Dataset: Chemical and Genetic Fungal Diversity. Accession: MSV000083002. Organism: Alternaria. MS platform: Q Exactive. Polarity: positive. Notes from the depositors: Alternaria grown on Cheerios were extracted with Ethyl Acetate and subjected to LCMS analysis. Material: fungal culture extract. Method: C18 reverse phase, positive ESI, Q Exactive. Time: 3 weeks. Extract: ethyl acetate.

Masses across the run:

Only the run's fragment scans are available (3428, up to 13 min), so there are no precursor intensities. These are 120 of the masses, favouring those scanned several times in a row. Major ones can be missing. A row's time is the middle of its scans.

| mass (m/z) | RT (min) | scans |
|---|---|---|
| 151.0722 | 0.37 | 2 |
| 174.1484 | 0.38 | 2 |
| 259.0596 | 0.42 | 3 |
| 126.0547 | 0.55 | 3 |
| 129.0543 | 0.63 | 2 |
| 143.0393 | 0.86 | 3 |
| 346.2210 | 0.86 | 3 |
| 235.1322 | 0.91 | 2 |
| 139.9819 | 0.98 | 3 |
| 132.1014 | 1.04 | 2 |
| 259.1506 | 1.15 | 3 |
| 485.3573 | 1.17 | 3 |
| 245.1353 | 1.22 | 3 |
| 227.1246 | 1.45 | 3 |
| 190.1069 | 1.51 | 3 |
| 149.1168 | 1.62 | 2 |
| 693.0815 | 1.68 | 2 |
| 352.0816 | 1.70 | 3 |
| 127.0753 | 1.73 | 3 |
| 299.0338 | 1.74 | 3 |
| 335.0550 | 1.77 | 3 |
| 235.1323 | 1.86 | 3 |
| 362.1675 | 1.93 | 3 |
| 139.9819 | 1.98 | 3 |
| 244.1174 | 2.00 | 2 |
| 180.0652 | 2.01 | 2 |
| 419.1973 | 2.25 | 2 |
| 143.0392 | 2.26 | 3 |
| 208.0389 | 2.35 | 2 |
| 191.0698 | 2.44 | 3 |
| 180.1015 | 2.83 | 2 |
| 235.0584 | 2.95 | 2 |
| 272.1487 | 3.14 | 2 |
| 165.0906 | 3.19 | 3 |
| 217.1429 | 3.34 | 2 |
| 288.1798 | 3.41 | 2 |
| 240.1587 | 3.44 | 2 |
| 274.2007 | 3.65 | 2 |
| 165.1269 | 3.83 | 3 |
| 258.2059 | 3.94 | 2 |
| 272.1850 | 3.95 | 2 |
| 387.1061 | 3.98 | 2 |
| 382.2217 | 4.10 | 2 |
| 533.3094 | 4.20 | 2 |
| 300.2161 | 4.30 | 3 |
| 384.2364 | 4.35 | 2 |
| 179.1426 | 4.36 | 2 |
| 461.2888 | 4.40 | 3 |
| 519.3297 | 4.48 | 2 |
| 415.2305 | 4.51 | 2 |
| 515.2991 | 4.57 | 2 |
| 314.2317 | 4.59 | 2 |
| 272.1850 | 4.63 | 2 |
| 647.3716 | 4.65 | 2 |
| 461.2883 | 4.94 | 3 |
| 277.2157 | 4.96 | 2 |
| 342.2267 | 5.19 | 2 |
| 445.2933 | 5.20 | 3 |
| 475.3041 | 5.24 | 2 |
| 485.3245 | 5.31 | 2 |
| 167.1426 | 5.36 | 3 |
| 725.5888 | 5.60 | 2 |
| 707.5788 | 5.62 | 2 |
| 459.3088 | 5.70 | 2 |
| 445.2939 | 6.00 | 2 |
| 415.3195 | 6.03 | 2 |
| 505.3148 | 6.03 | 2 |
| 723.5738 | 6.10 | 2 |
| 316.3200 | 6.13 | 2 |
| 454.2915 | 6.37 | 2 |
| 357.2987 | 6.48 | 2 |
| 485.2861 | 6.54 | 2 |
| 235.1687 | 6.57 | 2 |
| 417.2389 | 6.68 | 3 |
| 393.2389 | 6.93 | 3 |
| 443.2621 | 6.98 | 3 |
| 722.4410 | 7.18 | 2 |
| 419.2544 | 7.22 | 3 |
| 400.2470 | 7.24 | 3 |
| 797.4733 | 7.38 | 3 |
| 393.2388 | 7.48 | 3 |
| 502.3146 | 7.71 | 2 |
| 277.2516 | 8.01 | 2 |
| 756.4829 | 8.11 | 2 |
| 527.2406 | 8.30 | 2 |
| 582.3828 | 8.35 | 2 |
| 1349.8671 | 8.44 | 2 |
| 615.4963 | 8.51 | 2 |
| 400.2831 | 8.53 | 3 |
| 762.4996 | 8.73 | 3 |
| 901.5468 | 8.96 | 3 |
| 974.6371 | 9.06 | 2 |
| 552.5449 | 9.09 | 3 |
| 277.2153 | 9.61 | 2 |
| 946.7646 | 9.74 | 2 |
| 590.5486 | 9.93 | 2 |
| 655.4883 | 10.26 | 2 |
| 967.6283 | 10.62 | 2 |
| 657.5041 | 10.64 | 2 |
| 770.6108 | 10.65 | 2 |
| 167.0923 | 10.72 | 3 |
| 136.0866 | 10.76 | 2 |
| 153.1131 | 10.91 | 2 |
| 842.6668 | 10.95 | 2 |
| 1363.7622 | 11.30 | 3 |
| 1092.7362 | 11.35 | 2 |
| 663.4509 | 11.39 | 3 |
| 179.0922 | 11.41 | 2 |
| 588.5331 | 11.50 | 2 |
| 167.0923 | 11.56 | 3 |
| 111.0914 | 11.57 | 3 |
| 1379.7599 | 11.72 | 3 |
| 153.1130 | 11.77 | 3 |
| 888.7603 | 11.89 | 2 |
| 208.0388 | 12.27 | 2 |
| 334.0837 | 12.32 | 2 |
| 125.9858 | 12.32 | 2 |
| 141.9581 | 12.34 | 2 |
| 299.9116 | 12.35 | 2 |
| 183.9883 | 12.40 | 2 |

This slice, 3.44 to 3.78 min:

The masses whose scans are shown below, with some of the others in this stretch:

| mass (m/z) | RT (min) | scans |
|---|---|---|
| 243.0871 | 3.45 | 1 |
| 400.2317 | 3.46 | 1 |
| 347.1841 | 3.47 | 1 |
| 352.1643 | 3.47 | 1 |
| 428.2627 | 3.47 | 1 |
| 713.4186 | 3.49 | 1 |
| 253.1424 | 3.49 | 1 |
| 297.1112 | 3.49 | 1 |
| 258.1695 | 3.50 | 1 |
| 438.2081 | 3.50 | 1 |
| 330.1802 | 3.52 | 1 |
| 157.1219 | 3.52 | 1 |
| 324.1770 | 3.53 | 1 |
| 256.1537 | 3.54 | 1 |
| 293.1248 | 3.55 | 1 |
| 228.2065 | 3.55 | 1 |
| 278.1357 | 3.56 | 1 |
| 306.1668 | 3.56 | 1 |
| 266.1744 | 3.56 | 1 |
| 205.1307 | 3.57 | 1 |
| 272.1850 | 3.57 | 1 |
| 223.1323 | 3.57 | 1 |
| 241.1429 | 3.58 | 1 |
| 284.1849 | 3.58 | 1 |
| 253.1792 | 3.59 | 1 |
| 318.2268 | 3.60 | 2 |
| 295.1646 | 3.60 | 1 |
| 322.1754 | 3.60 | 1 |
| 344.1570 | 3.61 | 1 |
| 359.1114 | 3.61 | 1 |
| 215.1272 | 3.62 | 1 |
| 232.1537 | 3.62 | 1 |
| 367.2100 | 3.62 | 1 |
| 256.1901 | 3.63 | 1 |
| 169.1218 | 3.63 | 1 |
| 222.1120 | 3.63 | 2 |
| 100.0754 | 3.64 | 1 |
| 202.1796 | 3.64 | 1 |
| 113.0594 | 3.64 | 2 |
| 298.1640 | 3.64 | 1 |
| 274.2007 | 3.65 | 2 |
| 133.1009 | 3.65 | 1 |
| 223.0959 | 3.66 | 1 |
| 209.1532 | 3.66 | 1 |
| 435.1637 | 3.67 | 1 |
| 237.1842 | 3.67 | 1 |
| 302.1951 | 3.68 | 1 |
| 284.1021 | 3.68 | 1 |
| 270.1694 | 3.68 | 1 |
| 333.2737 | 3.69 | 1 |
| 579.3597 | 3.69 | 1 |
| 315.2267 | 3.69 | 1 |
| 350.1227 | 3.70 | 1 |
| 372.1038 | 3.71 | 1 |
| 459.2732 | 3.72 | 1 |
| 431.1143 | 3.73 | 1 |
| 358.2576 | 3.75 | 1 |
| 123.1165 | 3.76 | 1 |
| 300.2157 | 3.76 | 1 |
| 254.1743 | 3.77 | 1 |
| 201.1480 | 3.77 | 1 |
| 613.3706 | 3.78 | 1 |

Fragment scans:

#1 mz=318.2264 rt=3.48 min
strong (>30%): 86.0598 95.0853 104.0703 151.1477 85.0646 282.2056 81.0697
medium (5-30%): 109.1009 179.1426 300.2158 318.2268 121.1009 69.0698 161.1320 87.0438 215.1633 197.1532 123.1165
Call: C16H32NO5+; most likely C16H31NO5 as [M+H]+. No structure assigned.
Fragment ions:
m/z 318.2268 C16H32NO5+ precursor
m/z 300.2158 C16H30NO4+ (H2O lost)
m/z 282.2056 C16H28NO3+ (2 H2O lost)
m/z 215.1633 C12H23O3+
m/z 197.1532 C12H21O2+
m/z 161.1320 C12H17+
m/z 151.1477 C11H19+
m/z 109.1009 C8H13+
m/z 104.0703 C4H10NO2+
m/z 95.0853 C7H11+
m/z 87.0438 C4H7O2+
m/z 86.0598 C4H8NO+
m/z 85.0646 C5H9O+
m/z 81.0697 C6H9+
m/z 69.0698 C5H9+

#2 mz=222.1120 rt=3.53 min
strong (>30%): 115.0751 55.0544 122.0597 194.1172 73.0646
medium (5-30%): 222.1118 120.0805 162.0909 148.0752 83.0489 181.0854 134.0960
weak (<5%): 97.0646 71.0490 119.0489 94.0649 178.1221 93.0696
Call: The ion is C12H16NO3+.
Fragment ions:
m/z 222.1118 C12H16NO3+ precursor
m/z 194.1172 C11H16NO2+ (CO lost)
m/z 181.0854 C10H13O3+ (C2H3N lost)
m/z 162.0909 C10H12NO+ (C2H4O2 lost)
m/z 148.0752 C9H10NO+ (C3H6O2 lost)
m/z 134.0960 C9H12N+ (C3H4O3 lost)
m/z 122.0597 C7H8NO+
m/z 120.0805 C8H10N+
m/z 119.0489 C8H7O+
m/z 115.0751 C6H11O2+
m/z 97.0646 C6H9O+
m/z 94.0649 C6H8N+
m/z 83.0489 C5H7O+
m/z 73.0646 C4H9O+
m/z 71.0490 C4H7O+
m/z 55.0544 C4H7+

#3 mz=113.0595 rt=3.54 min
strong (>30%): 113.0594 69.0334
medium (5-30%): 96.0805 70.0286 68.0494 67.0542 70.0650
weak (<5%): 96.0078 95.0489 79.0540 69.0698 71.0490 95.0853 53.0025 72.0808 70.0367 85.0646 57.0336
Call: The ion is C6H9O2+.
Chance of each structure for C6H10O3 [M+H-H2O]+:
(Hydroxyethyl)methacrylate, C=C(C)C(=O)OCCO: 0.39
none of these: 0.61
Fragment ions:
m/z 113.0594 C6H9O2+ precursor
m/z 95.0489 C6H7O+ (H2O lost)
m/z 71.0490 C4H7O+ (C2H2O lost)
m/z 69.0698 C5H9+ (CO2 lost)
m/z 69.0334 C4H5O+ (C2H4O lost)
m/z 67.0542 C5H7+ (CH2O2 lost)

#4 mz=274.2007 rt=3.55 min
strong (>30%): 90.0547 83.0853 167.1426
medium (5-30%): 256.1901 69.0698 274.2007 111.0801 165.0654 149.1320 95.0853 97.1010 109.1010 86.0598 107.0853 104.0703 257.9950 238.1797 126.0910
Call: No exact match. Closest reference: 3-hydroxyundecanoyl glycine, CCCCCCCCC(O)CC(=O)NCC(=O)O ([M+H]+ 260.1856), shifted by +14.0157 (+CH2). That gives C14H27NO4 ([M+H]+). Reads as one more CH2 (methylated form or homolog). Treat the relationship as a lead only.
Fragment ions:
m/z 274.2007 C14H28NO4+ precursor
m/z 256.1901 C14H26NO3+ (H2O lost)
m/z 167.1426 C11H19O+
m/z 149.1320 C11H17+
m/z 111.0801 C7H11O+
m/z 109.1010 C8H13+
m/z 107.0853 C8H11+
m/z 97.1010 C7H13+
m/z 95.0853 C7H11+
m/z 90.0547 C3H8NO2+
m/z 83.0853 C6H11+
m/z 69.0698 C5H9+

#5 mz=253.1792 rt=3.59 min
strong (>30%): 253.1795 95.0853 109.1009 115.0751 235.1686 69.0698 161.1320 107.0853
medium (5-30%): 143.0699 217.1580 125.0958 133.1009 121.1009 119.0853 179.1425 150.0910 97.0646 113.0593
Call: The ion is C15H25O3+.
Fragment ions:
m/z 253.1795 C15H25O3+ precursor
m/z 235.1686 C15H23O2+ (H2O lost)
m/z 217.1580 C15H21O+ (2 H2O lost)
m/z 179.1425 C12H19O+ (C3H6O2 lost)
m/z 161.1320 C12H17+ (C3H8O3 lost)
m/z 143.0699 C7H11O3+
m/z 133.1009 C10H13+
m/z 125.0958 C8H13O+
m/z 119.0853 C9H11+
m/z 115.0751 C6H11O2+
m/z 113.0593 C6H9O2+
m/z 109.1009 C8H13+
m/z 107.0853 C8H11+
m/z 97.0646 C6H9O+
m/z 95.0853 C7H11+
m/z 69.0698 C5H9+

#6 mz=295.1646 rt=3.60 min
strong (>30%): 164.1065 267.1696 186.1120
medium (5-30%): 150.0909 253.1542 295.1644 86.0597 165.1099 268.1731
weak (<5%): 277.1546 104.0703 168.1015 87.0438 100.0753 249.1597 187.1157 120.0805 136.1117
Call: C15H23N2O4+; most likely C15H22N2O4 as [M+H]+. No structure assigned.
Fragment ions:
m/z 295.1644 C15H23N2O4+ precursor
m/z 277.1546 C15H21N2O3+ (H2O lost)
m/z 267.1696 C14H23N2O3+ (CO lost)
m/z 253.1542 C13H21N2O3+ (C2H2O lost)
m/z 186.1120 C9H16NO3+
m/z 164.1065 C10H14NO+
m/z 150.0909 C9H12NO+
m/z 104.0703 C4H10NO2+
m/z 86.0597 C4H8NO+

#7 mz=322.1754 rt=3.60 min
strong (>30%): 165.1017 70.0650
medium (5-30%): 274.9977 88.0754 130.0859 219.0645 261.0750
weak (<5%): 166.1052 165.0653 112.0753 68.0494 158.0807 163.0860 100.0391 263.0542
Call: C16H24N3O4+; most likely C16H23N3O4 as [M+H]+. No structure assigned.
Fragment ions:
m/z 219.0645 C12H11O4+
m/z 165.1017 C9H13N2O+
m/z 130.0859 C6H12NO2+
m/z 88.0754 C4H10NO+
m/z 70.0650 C4H8N+

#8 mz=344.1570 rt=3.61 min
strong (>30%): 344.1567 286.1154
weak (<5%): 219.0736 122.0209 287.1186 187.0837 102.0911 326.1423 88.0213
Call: Comes out with scan 7, and together they fit one molecule, C16H23N3O4, as [M+H]+ there and [M+Na]+ here. That would make the ion C16H23N3NaO4+.
Fragment ions:
m/z 344.1567 C16H23N3NaO4+ precursor
m/z 286.1154 C13H17N3NaO3+ (C3H6O lost)
m/z 219.0736 C9H12N2NaO3+
m/z 187.0837 C9H12N2NaO+
m/z 122.0209 C4H5NNaO2+
m/z 102.0911 C5H12NO+

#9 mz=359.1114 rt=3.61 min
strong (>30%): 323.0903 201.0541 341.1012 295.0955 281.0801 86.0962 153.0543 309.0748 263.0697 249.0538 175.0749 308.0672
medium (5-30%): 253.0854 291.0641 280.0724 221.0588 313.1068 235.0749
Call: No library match. No formula scored well. Precursor loses H2O to 341.1012, 2 H2O to 323.0903, CH2O2 to 313.1068, CH2O2 + H2O to 295.0955. By mass alone: 153.0543 C8H9O3+, 86.0962 C5H12N+. Commonly read as 86.0962 (leucine or isoleucine immonium), though other structures fit.

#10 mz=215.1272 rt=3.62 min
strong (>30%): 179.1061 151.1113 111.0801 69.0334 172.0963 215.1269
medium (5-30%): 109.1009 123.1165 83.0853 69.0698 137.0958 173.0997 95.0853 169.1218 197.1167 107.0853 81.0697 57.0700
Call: The ion is C11H19O4+.
Fragment ions:
m/z 215.1269 C11H19O4+ precursor
m/z 197.1167 C11H17O3+ (H2O lost)
m/z 179.1061 C11H15O2+ (2 H2O lost)
m/z 169.1218 C10H17O2+ (CH2O2 lost)
m/z 151.1113 C10H15O+ (CH2O2 + H2O lost)
m/z 137.0958 C9H13O+ (C2H6O3 lost)
m/z 111.0801 C7H11O+
m/z 109.1009 C8H13+
m/z 107.0853 C8H11+
m/z 95.0853 C7H11+
m/z 83.0853 C6H11+
m/z 81.0697 C6H9+
m/z 69.0698 C5H9+
m/z 69.0334 C4H5O+
m/z 57.0700 C4H9+

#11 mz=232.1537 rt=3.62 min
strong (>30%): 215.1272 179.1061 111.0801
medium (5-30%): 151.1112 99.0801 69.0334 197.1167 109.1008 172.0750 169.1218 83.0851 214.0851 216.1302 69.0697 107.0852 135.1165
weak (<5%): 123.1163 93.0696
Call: The ion is C11H22NO4+.
Fragment ions:
m/z 215.1272 C11H19O4+ (NH3 lost)
m/z 197.1167 C11H17O3+ (H2O + NH3 lost)
m/z 179.1061 C11H15O2+ (2 H2O + NH3 lost)
m/z 169.1218 C10H17O2+ (CH5NO2 lost)
m/z 151.1112 C10H15O+
m/z 135.1165 C10H15+
m/z 111.0801 C7H11O+
m/z 109.1008 C8H13+
m/z 107.0852 C8H11+
m/z 99.0801 C6H11O+
m/z 93.0696 C7H9+
m/z 83.0851 C6H11+
m/z 69.0697 C5H9+
m/z 69.0334 C4H5O+

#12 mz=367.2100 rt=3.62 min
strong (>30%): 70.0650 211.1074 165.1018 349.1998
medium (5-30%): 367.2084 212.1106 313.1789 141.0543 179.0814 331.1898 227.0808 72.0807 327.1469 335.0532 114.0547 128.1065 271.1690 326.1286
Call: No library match. No formula scored well. Precursor loses H2O to 349.1998, 3 H2O to 313.1789. By mass alone: 165.1018 C9H13N2O+, 141.0543 C7H9O3+, 128.1065 C7H14NO+, 114.0547 C5H8NO2+, 72.0807 C4H10N+, 70.0650 C4H8N+. Commonly read as 70.0650 (proline immonium), though other structures fit.

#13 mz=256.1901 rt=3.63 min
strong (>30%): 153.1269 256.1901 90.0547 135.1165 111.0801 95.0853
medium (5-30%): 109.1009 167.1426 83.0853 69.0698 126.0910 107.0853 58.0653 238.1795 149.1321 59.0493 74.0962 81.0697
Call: The ion is C14H26NO3+.
Fragment ions:
m/z 256.1901 C14H26NO3+ precursor
m/z 238.1795 C14H24NO2+ (H2O lost)
m/z 167.1426 C11H19O+ (C3H7NO2 lost)
m/z 153.1269 C10H17O+
m/z 149.1321 C11H17+
m/z 135.1165 C10H15+
m/z 126.0910 C7H12NO+
m/z 111.0801 C7H11O+
m/z 109.1009 C8H13+
m/z 107.0853 C8H11+
m/z 95.0853 C7H11+
m/z 90.0547 C3H8NO2+
m/z 83.0853 C6H11+
m/z 81.0697 C6H9+
m/z 74.0962 C4H12N+
m/z 69.0698 C5H9+
m/z 59.0493 C3H7O+
m/z 58.0653 C3H8N+

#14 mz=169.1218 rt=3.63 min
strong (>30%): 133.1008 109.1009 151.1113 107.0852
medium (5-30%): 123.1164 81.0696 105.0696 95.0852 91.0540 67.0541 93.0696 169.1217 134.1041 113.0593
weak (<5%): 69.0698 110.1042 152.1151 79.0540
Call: The ion is C10H17O2+. Likely class: Lactones.
Fragment ions:
m/z 169.1217 C10H17O2+ precursor
m/z 151.1113 C10H15O+ (H2O lost)
m/z 133.1008 C10H13+ (2 H2O lost)
m/z 113.0593 C6H9O2+ (C4H8 lost)
m/z 109.1009 C8H13+ (C2H4O2 lost)
m/z 107.0852 C8H11+ (C2H6O2 lost)
m/z 105.0696 C8H9+
m/z 95.0852 C7H11+ (C3H6O2 lost)
m/z 93.0696 C7H9+ (C3H8O2 lost)
m/z 91.0540 C7H7+
m/z 81.0696 C6H9+ (C4H8O2 lost)
m/z 79.0540 C6H7+ (C4H10O2 lost)
m/z 69.0698 C5H9+
m/z 67.0541 C5H7+

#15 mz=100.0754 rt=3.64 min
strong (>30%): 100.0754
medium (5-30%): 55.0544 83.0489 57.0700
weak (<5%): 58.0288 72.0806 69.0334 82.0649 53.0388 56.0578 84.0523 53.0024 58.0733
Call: The ion is C5H10NO+.
Fragment ions:
m/z 100.0754 C5H10NO+ precursor
m/z 83.0489 C5H7O+ (NH3 lost)
m/z 72.0806 C4H10N+ (CO lost)
m/z 69.0334 C4H5O+ (CH5N lost)
m/z 58.0288 C2H4NO+ (C3H6 lost)
m/z 57.0700 C4H9+ (HNCO lost)
m/z 55.0544 C4H7+ (CH3NO lost)

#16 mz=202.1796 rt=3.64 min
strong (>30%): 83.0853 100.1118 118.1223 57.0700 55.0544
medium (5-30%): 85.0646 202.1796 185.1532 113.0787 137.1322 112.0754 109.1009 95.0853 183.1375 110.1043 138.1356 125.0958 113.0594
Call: The ion is C11H24NO2+. Likely class: Fatty Acyls.
Fragment ions:
m/z 202.1796 C11H24NO2+ precursor
m/z 185.1532 C11H21O2+ (NH3 lost)
m/z 137.1322 C10H17+
m/z 125.0958 C8H13O+
m/z 118.1223 C6H16NO+ (C5H8O lost)
m/z 109.1009 C8H13+
m/z 100.1118 C6H14N+
m/z 95.0853 C7H11+
m/z 85.0646 C5H9O+
m/z 83.0853 C6H11+
m/z 57.0700 C4H9+
m/z 55.0544 C4H7+

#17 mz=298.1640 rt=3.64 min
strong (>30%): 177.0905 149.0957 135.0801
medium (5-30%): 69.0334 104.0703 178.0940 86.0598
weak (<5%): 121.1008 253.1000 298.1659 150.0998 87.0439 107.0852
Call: The ion is C15H24NO5+.
Fragment ions:
m/z 298.1659 C15H24NO5+ precursor
m/z 177.0905 C11H13O2+
m/z 149.0957 C10H13O+
m/z 135.0801 C9H11O+
m/z 104.0703 C4H10NO2+
m/z 86.0598 C4H8NO+
m/z 69.0334 C4H5O+

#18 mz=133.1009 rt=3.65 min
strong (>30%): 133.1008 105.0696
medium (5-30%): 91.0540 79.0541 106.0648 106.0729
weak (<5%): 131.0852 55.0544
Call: The ion is C10H13+.
Fragment ions:
m/z 133.1008 C10H13+ precursor
m/z 105.0696 C8H9+ (C2H4 lost)
m/z 91.0540 C7H7+ (C3H6 lost)
m/z 79.0541 C6H7+ (C4H6 lost)

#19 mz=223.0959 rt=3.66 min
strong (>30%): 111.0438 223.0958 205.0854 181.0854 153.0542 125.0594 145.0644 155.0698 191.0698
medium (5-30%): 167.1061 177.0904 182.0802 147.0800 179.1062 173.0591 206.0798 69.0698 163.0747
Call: The ion is C12H15O4+.
Fragment ions:
m/z 223.0958 C12H15O4+ precursor
m/z 205.0854 C12H13O3+ (H2O lost)
m/z 191.0698 C11H11O3+ (CH4O lost)
m/z 181.0854 C10H13O3+ (C2H2O lost)
m/z 179.1062 C11H15O2+ (CO2 lost)
m/z 177.0904 C11H13O2+ (CH2O2 lost)
m/z 173.0591 C11H9O2+
m/z 167.1061 C10H15O2+ (C2O2 lost)
m/z 163.0747 C10H11O2+ (C2H4O2 lost)
m/z 155.0698 C8H11O3+ (C4H4O lost)
m/z 153.0542 C8H9O3+ (C4H6O lost)
m/z 147.0800 C10H11O+ (C2H4O3 lost)
m/z 145.0644 C10H9O+ (C2H6O3 lost)
m/z 125.0594 C7H9O2+ (C5H6O2 lost)
m/z 111.0438 C6H7O2+
m/z 69.0698 C5H9+

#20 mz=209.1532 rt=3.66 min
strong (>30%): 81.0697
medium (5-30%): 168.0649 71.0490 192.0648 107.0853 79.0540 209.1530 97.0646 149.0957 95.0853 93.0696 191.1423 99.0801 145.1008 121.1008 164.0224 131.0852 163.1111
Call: The ion is C13H21O2+.
Fragment ions:
m/z 209.1530 C13H21O2+ precursor
m/z 191.1423 C13H19O+ (H2O lost)
m/z 163.1111 C11H15O+ (C2H6O lost)
m/z 149.0957 C10H13O+ (C3H8O lost)
m/z 145.1008 C11H13+
m/z 131.0852 C10H11+
m/z 107.0853 C8H11+
m/z 99.0801 C6H11O+
m/z 97.0646 C6H9O+
m/z 95.0853 C7H11+
m/z 93.0696 C7H9+
m/z 81.0697 C6H9+
m/z 79.0540 C6H7+
m/z 71.0490 C4H7O+

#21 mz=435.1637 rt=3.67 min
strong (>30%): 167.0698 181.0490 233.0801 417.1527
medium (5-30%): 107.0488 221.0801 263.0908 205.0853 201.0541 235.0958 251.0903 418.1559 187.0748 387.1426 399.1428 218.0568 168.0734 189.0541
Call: C22H27O9+; most likely C22H26O9 as [M+H]+. No structure assigned. Likely class: Furanoid lignans.
Chance of each structure for C22H26O9 [M+H]+:
Ciwujiatone, COc1cc(C(=O)C2COC(c3cc(OC)c(O)c(OC)c3)C2CO)cc(OC)c1O: 0.45
COc1cc(C2OCC3C2COC3(O)c2cc(OC)c(O)c(OC)c2)cc(OC)c1O (in silico): 0.03
none of these: 0.52
Fragment ions:
m/z 417.1527 C22H25O8+ (H2O lost)
m/z 399.1428 C22H23O7+ (2 H2O lost)
m/z 387.1426 C21H23O7+ (CH4O2 lost)
m/z 263.0908 C14H15O5+
m/z 251.0903 C13H15O5+
m/z 235.0958 C13H15O4+
m/z 233.0801 C13H13O4+
m/z 221.0801 C12H13O4+
m/z 205.0853 C12H13O3+
m/z 201.0541 C12H9O3+
m/z 189.0541 C11H9O3+
m/z 187.0748 C12H11O2+
m/z 181.0490 C9H9O4+
m/z 167.0698 C9H11O3+
m/z 107.0488 C7H7O+

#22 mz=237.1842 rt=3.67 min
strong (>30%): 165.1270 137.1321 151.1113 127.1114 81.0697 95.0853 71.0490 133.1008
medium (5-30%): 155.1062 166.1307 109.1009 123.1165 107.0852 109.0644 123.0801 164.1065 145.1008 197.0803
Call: The ion is C15H25O2+.
Fragment ions:
m/z 165.1270 C11H17O+ (C4H8O lost)
m/z 155.1062 C9H15O2+ (C6H10 lost)
m/z 151.1113 C10H15O+ (C5H10O lost)
m/z 137.1321 C10H17+
m/z 133.1008 C10H13+
m/z 127.1114 C8H15O+
m/z 123.0801 C8H11O+
m/z 109.1009 C8H13+
m/z 109.0644 C7H9O+
m/z 107.0852 C8H11+
m/z 95.0853 C7H11+
m/z 81.0697 C6H9+
m/z 71.0490 C4H7O+

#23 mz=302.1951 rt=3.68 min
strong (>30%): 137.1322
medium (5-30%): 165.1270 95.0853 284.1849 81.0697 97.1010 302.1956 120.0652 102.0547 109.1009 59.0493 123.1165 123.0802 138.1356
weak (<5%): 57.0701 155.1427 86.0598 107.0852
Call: C15H28NO5+; most likely C15H27NO5 as [M+H]+. No structure assigned.
Fragment ions:
m/z 302.1956 C15H28NO5+ precursor
m/z 284.1849 C15H26NO4+ (H2O lost)
m/z 165.1270 C11H17O+
m/z 155.1427 C10H19O+
m/z 137.1322 C10H17+
m/z 123.0802 C8H11O+
m/z 120.0652 C4H10NO3+
m/z 109.1009 C8H13+
m/z 102.0547 C4H8NO2+
m/z 97.1010 C7H13+
m/z 95.0853 C7H11+
m/z 86.0598 C4H8NO+
m/z 81.0697 C6H9+
m/z 59.0493 C3H7O+
m/z 57.0701 C4H9+

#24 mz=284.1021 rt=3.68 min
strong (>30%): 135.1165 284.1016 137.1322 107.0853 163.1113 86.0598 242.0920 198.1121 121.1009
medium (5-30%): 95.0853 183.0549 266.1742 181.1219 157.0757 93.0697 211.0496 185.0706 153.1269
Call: The ion is C15H14N3O3+. This scan alone may not settle the call.

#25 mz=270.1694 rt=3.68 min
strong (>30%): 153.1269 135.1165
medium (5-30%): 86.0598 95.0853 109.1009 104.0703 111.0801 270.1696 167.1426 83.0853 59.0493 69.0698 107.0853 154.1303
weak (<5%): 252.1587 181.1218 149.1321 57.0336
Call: The ion is C14H24NO4+.
Fragment ions:
m/z 270.1696 C14H24NO4+ precursor
m/z 252.1587 C14H22NO3+ (H2O lost)
m/z 167.1426 C11H19O+
m/z 153.1269 C10H17O+
m/z 135.1165 C10H15+
m/z 111.0801 C7H11O+
m/z 109.1009 C8H13+
m/z 107.0853 C8H11+
m/z 104.0703 C4H10NO2+
m/z 95.0853 C7H11+
m/z 86.0598 C4H8NO+
m/z 83.0853 C6H11+
m/z 69.0698 C5H9+
m/z 59.0493 C3H7O+

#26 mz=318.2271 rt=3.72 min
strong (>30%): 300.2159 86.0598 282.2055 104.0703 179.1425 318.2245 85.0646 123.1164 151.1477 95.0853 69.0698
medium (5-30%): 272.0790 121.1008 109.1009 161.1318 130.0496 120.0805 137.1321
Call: C16H32NO5+; most likely C16H31NO5 as [M+H]+. No structure assigned.
Fragment ions:
m/z 318.2245 C16H32NO5+ precursor
m/z 300.2159 C16H30NO4+ (H2O lost)
m/z 282.2055 C16H28NO3+ (2 H2O lost)
m/z 161.1318 C12H17+
m/z 151.1477 C11H19+
m/z 137.1321 C10H17+
m/z 130.0496 C5H8NO3+
m/z 120.0805 C8H10N+
m/z 109.1009 C8H13+
m/z 104.0703 C4H10NO2+
m/z 95.0853 C7H11+
m/z 86.0598 C4H8NO+
m/z 85.0646 C5H9O+
m/z 69.0698 C5H9+

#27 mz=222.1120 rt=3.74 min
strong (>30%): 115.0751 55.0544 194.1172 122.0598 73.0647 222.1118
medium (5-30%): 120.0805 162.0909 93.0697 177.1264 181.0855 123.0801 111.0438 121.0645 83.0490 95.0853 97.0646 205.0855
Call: The ion is C12H16NO3+.
Fragment ions:
m/z 222.1118 C12H16NO3+ precursor
m/z 205.0855 C12H13O3+ (NH3 lost)
m/z 194.1172 C11H16NO2+ (CO lost)
m/z 181.0855 C10H13O3+ (C2H3N lost)
m/z 162.0909 C10H12NO+ (C2H4O2 lost)
m/z 123.0801 C8H11O+ (C4H5NO2 lost)
m/z 122.0598 C7H8NO+
m/z 121.0645 C8H9O+
m/z 120.0805 C8H10N+
m/z 115.0751 C6H11O2+
m/z 111.0438 C6H7O2+
m/z 97.0646 C6H9O+
m/z 95.0853 C7H11+
m/z 93.0697 C7H9+
m/z 83.0490 C5H7O+
m/z 73.0647 C4H9O+
m/z 55.0544 C4H7+

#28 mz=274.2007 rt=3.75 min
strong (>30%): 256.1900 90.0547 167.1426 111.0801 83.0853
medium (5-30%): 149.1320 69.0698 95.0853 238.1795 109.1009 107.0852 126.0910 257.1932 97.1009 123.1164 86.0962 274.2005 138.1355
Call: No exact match. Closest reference: 3-hydroxyundecanoyl glycine, CCCCCCCCC(O)CC(=O)NCC(=O)O ([M+H]+ 260.1856), shifted by +14.0157 (+CH2). That gives C14H27NO4 ([M+H]+). Probably one more CH2 (methylated form or homolog); the site is not known. The link is tentative.
Fragment ions:
m/z 274.2005 C14H28NO4+ precursor
m/z 256.1900 C14H26NO3+ (H2O lost)
m/z 167.1426 C11H19O+
m/z 149.1320 C11H17+
m/z 111.0801 C7H11O+
m/z 109.1009 C8H13+
m/z 107.0852 C8H11+
m/z 97.1009 C7H13+
m/z 95.0853 C7H11+
m/z 90.0547 C3H8NO2+
m/z 83.0853 C6H11+
m/z 69.0698 C5H9+

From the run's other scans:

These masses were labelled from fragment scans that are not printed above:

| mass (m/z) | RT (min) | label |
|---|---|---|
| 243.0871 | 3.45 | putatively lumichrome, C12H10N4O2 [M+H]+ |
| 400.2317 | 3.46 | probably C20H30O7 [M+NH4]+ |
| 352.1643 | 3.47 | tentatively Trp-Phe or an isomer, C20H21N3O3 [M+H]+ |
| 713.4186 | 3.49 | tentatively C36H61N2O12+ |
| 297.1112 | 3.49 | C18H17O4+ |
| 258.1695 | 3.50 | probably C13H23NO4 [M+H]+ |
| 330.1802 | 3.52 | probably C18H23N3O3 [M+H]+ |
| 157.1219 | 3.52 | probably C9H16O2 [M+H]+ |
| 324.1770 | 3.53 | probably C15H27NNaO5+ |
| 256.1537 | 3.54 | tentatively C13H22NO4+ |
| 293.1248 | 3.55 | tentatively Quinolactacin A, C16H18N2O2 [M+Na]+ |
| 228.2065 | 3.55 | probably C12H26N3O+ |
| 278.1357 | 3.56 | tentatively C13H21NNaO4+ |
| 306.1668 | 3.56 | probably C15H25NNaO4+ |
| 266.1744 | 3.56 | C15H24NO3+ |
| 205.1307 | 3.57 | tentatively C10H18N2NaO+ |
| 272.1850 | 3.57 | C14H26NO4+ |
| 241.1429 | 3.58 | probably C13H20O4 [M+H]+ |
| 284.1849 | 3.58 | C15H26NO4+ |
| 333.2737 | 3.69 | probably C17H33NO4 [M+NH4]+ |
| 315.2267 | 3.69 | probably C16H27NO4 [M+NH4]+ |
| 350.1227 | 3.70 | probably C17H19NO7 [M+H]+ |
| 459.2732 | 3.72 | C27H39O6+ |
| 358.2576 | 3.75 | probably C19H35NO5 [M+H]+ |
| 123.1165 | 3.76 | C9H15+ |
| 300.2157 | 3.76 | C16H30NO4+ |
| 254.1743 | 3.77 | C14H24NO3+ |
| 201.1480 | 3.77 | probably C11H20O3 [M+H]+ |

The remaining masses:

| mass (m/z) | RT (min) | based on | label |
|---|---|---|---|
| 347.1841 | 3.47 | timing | probably [M+H-2H2O]+ of the molecule that gives 400.2317 (C20H30O7) |
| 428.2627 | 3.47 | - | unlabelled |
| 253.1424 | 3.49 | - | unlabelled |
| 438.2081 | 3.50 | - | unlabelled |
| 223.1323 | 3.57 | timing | probably [M+H-H2O]+ of the molecule that gives 241.1429 (C13H20O4) |
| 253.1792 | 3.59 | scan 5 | C15H25O3+ |
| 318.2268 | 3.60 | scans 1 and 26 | probably C16H31NO5 [M+H]+ |
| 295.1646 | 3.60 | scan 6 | probably C15H22N2O4 [M+H]+ |
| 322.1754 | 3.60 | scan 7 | probably C16H23N3O4 [M+H]+ |
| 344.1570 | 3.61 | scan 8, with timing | probably [M+Na]+ of the molecule that gives 322.1754 (C16H23N3O4) |
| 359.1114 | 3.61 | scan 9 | unlabelled |
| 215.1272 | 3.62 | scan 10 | C11H19O4+ |
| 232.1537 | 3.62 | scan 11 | C11H22NO4+ |
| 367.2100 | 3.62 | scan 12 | unlabelled |
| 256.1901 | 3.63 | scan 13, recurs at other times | C14H26NO3+ (perhaps background, or a peak's tail) |
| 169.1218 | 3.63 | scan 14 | C10H17O2+ |
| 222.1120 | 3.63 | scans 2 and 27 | C12H16NO3+ |
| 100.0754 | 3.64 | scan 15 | C5H10NO+ |
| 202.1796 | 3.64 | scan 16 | C11H24NO2+ |
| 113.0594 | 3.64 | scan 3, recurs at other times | C6H9O2+ (perhaps background, or a peak's tail) |
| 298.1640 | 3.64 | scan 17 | C15H24NO5+ |
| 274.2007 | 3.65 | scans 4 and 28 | probably C14H27NO4 [M+H]+ |
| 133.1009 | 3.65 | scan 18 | C10H13+ |
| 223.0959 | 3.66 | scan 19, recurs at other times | C12H15O4+ (perhaps background, or a peak's tail) |
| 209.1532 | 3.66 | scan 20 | C13H21O2+ |
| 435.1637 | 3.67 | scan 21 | probably C22H26O9 [M+H]+ |
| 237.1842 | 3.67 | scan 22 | C15H25O2+ |
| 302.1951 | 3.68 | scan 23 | probably C15H27NO5 [M+H]+ |
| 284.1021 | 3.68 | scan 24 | probably C15H14N3O3+ |
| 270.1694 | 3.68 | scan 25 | C14H24NO4+ |
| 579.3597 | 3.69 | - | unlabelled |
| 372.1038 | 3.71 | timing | probably [M+Na]+ of the molecule that gives 350.1227 (C17H19NO7) |
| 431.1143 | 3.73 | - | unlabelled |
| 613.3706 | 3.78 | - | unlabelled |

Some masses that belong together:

- At 3.46 min, 2 masses probably come from one molecule, C20H30O7: 400.2317 [M+NH4]+ and 347.1841 [M+H-2H2O]+.
- At 3.58 min, 2 masses probably come from one molecule, C13H20O4: 241.1429 [M+H]+ and 223.1323 [M+H-H2O]+.
- At 3.60 min, 2 masses probably come from one molecule, C16H23N3O4: 322.1754 [M+H]+ and 344.1570 [M+Na]+.
- At 3.70 min, 2 masses probably come from one molecule, C17H19NO7: 350.1227 [M+H]+ and 372.1038 [M+Na]+.